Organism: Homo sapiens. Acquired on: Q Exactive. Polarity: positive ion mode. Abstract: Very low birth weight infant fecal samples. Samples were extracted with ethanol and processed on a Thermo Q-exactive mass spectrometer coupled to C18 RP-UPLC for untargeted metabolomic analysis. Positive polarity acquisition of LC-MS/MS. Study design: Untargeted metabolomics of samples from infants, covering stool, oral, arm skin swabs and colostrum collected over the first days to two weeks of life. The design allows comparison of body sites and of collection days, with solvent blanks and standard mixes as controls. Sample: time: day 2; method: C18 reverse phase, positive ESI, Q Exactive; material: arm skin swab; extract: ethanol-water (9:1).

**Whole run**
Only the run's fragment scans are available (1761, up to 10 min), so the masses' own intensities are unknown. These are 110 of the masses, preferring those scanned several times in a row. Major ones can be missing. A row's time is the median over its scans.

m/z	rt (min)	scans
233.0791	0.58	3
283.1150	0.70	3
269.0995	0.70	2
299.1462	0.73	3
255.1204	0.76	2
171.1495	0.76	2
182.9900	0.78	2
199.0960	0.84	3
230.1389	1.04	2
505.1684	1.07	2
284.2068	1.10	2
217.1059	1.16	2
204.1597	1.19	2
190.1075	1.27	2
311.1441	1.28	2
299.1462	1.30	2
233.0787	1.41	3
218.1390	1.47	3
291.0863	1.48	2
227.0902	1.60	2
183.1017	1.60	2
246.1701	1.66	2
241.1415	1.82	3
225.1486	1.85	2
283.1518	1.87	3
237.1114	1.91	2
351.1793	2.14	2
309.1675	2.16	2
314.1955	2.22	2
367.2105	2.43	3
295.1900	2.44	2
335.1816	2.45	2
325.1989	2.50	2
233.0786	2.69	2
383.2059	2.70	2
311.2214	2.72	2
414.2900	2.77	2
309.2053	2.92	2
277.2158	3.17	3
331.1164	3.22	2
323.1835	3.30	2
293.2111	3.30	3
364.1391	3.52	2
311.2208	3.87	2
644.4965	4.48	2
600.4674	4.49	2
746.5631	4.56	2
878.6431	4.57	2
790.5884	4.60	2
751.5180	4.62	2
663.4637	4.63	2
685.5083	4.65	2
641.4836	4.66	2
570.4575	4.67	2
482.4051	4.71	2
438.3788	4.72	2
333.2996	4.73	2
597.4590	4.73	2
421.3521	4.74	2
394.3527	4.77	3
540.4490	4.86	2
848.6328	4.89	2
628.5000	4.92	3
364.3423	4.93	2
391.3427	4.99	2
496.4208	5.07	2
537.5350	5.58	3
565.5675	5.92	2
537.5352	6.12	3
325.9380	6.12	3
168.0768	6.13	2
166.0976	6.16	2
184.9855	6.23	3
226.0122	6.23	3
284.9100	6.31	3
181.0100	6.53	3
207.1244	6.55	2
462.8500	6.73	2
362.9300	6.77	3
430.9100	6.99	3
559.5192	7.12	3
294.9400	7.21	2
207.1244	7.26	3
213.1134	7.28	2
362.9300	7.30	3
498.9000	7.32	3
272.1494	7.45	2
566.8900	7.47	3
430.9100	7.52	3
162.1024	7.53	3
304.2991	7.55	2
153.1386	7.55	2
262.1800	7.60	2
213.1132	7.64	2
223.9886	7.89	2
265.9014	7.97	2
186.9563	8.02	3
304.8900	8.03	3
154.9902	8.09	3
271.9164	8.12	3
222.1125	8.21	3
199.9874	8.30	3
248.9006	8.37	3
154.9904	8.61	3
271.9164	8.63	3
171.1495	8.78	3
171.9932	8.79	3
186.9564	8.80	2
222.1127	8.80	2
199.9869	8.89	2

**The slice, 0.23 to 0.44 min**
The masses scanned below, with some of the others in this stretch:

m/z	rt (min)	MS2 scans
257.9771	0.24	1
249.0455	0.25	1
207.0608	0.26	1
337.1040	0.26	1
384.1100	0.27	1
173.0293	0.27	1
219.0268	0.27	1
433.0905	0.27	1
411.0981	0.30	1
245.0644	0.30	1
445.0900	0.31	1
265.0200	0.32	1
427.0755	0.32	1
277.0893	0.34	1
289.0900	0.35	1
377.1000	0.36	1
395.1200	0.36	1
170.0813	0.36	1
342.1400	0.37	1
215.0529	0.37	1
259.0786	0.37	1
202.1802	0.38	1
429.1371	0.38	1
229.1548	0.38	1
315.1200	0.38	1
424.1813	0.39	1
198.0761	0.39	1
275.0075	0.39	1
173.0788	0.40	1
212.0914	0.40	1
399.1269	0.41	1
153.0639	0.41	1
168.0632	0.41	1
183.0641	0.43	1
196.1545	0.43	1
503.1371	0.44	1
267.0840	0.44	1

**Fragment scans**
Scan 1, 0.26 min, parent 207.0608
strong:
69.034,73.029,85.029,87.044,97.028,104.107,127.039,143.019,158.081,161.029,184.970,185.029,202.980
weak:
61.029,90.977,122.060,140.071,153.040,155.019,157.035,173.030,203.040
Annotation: Low-mass fragments fit 122.060 C7H8NO+, 73.029 C3H5O2+, 69.034 C4H5O+, 61.029 C2H5O2+. Formula: undetermined. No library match.

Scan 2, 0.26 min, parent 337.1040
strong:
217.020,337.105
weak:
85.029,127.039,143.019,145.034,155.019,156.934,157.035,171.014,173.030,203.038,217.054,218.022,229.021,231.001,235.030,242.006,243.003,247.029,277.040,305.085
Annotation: Ion formula probably C18H18NaO5+. A better scan would help confirm this.

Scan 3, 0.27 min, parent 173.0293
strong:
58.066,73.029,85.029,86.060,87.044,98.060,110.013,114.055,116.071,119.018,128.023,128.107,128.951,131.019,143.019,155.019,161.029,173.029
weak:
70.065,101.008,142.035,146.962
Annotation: Neutral losses: H2O to 155.019, CH2O to 143.019, C2H2O to 131.019. Formula: undetermined. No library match.

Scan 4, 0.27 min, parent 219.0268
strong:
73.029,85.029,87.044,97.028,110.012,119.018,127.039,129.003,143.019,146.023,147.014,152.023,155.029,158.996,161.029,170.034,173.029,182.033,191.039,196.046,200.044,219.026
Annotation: Ion formula probably C6H12KO6+. A better scan would help confirm this. Some main peaks are unassigned, so the spectrum may be mixed.

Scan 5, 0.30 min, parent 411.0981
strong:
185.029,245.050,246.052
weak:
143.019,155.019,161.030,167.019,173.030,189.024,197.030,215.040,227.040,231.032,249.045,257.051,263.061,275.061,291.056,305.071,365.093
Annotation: Formula candidates: C19H20N2NaO5S+, score 0.10. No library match.

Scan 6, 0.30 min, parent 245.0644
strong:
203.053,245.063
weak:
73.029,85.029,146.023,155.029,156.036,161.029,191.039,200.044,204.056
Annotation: Ion formula probably C8H14NaO7+. A better scan would help confirm this.
Peak formulas, by exact mass:
73.029 C3H5O2+ loss of C5H9NaO5
85.029 C4H5O2+ loss of C4H9NaO5
203.053 C6H12NaO6+ loss of C2H2O
245.063 C8H14NaO7+ (precursor)

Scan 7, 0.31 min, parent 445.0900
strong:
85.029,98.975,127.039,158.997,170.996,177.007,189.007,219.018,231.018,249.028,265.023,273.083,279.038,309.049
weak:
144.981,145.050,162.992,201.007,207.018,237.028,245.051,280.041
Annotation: Low-mass fragments fit 85.029 C4H5O2+. Formula: undetermined. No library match.

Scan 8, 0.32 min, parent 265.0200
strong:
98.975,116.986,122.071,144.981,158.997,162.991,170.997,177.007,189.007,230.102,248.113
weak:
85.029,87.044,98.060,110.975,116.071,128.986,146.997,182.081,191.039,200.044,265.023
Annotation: Reads as calcium adduct ion (CaC11H13O3S+).

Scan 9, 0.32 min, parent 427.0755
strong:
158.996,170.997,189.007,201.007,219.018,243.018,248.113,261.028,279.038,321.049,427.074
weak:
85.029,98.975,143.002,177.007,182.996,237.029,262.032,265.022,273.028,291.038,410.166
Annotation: Likely metal adduct ion.

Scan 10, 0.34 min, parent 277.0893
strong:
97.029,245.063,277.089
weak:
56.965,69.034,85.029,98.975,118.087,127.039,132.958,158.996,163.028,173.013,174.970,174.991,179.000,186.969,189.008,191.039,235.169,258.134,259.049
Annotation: Likely metal adduct ion.

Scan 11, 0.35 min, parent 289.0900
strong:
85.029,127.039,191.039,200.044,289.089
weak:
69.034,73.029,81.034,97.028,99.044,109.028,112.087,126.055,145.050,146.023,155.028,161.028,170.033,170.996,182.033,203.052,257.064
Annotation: Neutral losses: CH4O to 257.064. Low-mass fragments fit 85.029 C4H5O2+, 73.029 C3H5O2+, 69.034 C4H5O+. Formula: undetermined. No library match.

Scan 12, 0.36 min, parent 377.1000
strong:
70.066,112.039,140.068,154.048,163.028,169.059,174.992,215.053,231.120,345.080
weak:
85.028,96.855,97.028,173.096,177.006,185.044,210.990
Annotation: Low-mass fragments fit 112.039 C5H6NO2+, 85.028 C4H5O2+, 70.066 C4H8N+. Formula: undetermined. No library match.

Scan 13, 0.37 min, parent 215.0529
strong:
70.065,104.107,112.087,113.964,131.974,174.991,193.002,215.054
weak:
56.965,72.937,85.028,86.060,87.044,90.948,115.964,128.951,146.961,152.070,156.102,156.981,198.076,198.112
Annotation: Low-mass fragments fit 87.044 C4H7O2+. Formula: undetermined. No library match.

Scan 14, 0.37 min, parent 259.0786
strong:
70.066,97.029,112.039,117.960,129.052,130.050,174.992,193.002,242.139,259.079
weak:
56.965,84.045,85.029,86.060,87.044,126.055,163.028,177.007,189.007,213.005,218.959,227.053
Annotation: Neutral losses: CH4O to 227.053. Low-mass fragments fit 130.050 C5H8NO3+, 112.039 C5H6NO2+, 87.044 C4H7O2+, 86.060 C4H8NO+, 85.029 C4H5O2+, 84.045 C4H6NO+. Formula: undetermined. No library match.

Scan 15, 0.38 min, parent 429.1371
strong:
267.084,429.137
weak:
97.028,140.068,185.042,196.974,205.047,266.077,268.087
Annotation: Tentatively COc1cc(C(O)C(O)CO)cc(OC)c1OC1OC(CO)C(O)C(O)C1O or a related isomer (C17H26O11, [M+Na]+).
Peak formulas, by exact mass:
97.028 C5H5O2+
185.042 C6H10NaO5+
205.047 C9H10NaO4+
267.084 C11H16NaO6+ loss of C6H10O5
429.137 C17H26NaO11+ (precursor)

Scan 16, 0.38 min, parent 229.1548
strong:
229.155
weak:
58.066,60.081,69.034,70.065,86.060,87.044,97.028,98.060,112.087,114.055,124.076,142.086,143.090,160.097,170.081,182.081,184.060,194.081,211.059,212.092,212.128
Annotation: Likely Tmap, CC(C(=O)N1CCCC1C(=O)[O-])[N+](C)(C)C (C11H21N2O3, [M]+).
Peak formulas, by exact mass:
58.066 C3H8N+ loss of C8H13NO3
60.081 C3H10N+ protonated trimethylamine
69.034 C4H5O+ loss of C7H16N2O2
70.065 C4H8N+ pyrrolinium (proline/pyrrolidine immonium)
86.060 C4H8NO+ loss of C7H13NO2
87.044 C4H7O2+ loss of C7H14N2O
97.028 C5H5O2+ loss of C6H16N2O
98.060 C5H8NO+ loss of C6H13NO2
114.055 C5H8NO2+ loss of C6H13NO
124.076 C7H10NO+ loss of C4H11NO2
142.086 C7H12NO2+ loss of C4H9NO
160.097 C7H14NO3+ loss of C4H7N
170.081 C8H12NO3+ loss of C3H9N
212.128 C11H18NO3+ loss of NH3
229.155 C11H21N2O3+ (precursor)
Chance of each structure for C11H20N2O3 [M]+:
Tmap, CC(C(=O)N1CCCC1C(=O)[O-])[N+](C)(C)C, p=76%
not listed, p=24%

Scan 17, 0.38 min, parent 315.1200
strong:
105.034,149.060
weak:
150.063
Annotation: Formula: undetermined. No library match.

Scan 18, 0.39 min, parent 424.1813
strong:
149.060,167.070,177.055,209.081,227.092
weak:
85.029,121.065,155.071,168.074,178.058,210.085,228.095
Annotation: Elutes with scan 15, and together they fit one molecule, C17H26O11, as [M+Na]+ there and [M+NH4]+ here. The ion is then C17H30NO11+.
Peak formulas, by exact mass:
85.029 C4H5O2+
121.065 C8H9O+
149.060 C9H9O2+
155.071 C8H11O3+
167.070 C9H11O3+
177.055 C10H9O3+
209.081 C11H13O4+
227.092 C11H15O5+ loss of C6H15NO6
Chance of each structure for C17H26O11 [M+NH4]+:
COc1cc(C(O)C(O)CO)cc(OC)c1OC1OC(CO)C(O)C(O)C1O, p=15%
COc1cc(C(O)C(CO)OC2OC(CO)C(O)C(O)C2O)cc(OC)c1O, p=13%
COc1cc(C(OC2OC(CO)C(O)C(O)C2O)C(O)CO)cc(OC)c1O, p=12%
COc1cc(C(O)C(O)COC2OC(CO)C(O)C(O)C2O)cc(OC)c1O, p=3%
not listed, p=57%

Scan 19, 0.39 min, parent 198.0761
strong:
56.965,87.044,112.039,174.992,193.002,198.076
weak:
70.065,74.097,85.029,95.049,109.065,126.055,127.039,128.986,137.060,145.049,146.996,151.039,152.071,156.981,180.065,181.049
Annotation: Reads as calcium adduct ion (CaC3H16N3O4+).

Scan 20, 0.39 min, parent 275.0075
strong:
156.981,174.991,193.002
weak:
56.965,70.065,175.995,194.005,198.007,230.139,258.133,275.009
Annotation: Likely metal adduct ion.

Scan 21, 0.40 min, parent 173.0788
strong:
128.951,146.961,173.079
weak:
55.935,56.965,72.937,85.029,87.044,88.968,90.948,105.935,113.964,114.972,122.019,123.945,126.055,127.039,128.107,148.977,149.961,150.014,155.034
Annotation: Ion formula probably C6H14NaO4+. A better scan would help confirm this.

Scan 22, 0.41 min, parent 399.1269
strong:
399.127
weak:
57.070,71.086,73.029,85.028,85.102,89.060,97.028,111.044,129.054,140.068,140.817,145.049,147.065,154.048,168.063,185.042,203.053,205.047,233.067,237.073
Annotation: Likely formula C16H24O10 ([M+Na]+, ion C16H24NaO10+).
Peak formulas, by exact mass:
57.070 C4H9+
71.086 C5H11+
73.029 C3H5O2+
85.028 C4H5O2+
85.102 C6H13+
89.060 C4H9O2+
97.028 C5H5O2+
111.044 C6H7O2+
129.054 C6H9O3+
145.049 C6H9O4+
147.065 C6H11O4+
185.042 C6H10NaO5+
203.053 C6H12NaO6+ loss of C10H12O4
205.047 C9H10NaO4+ loss of C7H14O6
237.073 C10H14NaO5+ loss of C6H10O5
399.127 C16H24NaO10+ (precursor)

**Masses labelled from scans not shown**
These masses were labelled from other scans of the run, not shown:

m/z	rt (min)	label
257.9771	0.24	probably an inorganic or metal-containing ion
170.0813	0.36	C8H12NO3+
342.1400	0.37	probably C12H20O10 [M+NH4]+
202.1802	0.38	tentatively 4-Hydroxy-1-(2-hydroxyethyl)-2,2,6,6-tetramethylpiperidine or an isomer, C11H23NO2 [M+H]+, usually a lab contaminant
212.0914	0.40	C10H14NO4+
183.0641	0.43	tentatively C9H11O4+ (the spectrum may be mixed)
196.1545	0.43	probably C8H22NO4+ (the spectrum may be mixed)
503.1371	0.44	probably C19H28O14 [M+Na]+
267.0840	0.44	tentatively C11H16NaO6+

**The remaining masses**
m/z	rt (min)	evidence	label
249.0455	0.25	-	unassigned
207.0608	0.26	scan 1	unassigned
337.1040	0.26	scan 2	tentatively C18H18NaO5+
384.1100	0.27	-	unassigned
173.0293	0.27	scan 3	unassigned
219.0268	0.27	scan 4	tentatively C6H12KO6+ (the spectrum may be mixed)
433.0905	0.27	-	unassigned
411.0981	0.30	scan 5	unassigned
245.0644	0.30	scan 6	tentatively C8H14NaO7+
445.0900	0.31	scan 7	unassigned
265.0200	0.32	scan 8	probably a calcium adduct ion
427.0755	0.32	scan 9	probably a metal adduct ion
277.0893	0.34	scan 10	probably a metal adduct ion
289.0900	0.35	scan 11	unassigned
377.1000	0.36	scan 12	unassigned
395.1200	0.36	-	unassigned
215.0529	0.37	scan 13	unassigned
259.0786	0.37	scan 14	unassigned
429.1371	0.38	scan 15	tentatively COc1cc(C(O)C(O)CO)cc(OC)c1OC1OC(CO)C(O)C(O)C1O or an isomer, C17H26O11 [M+Na]+
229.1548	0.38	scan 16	likely Tmap, C11H21N2O3 [M]+
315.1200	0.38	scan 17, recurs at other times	unassigned (perhaps background, or a peak's tail)
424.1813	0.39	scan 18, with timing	probably [M+NH4]+ of the molecule that gives 429.1371 (C17H26O11)
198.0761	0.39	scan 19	probably a calcium adduct ion
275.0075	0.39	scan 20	probably a metal adduct ion
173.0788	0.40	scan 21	tentatively C6H14NaO4+
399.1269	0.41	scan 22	probably C16H24O10 [M+Na]+
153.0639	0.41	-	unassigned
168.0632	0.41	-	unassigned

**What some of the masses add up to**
- At 0.38 min, 2 masses probably come from one molecule, tentatively COc1cc(C(O)C(O)CO)cc(OC)c1OC1OC(CO)C(O)C(O)C1O or an isomer (C17H26O11): 429.1371 [M+Na]+ and 424.1813 [M+NH4]+.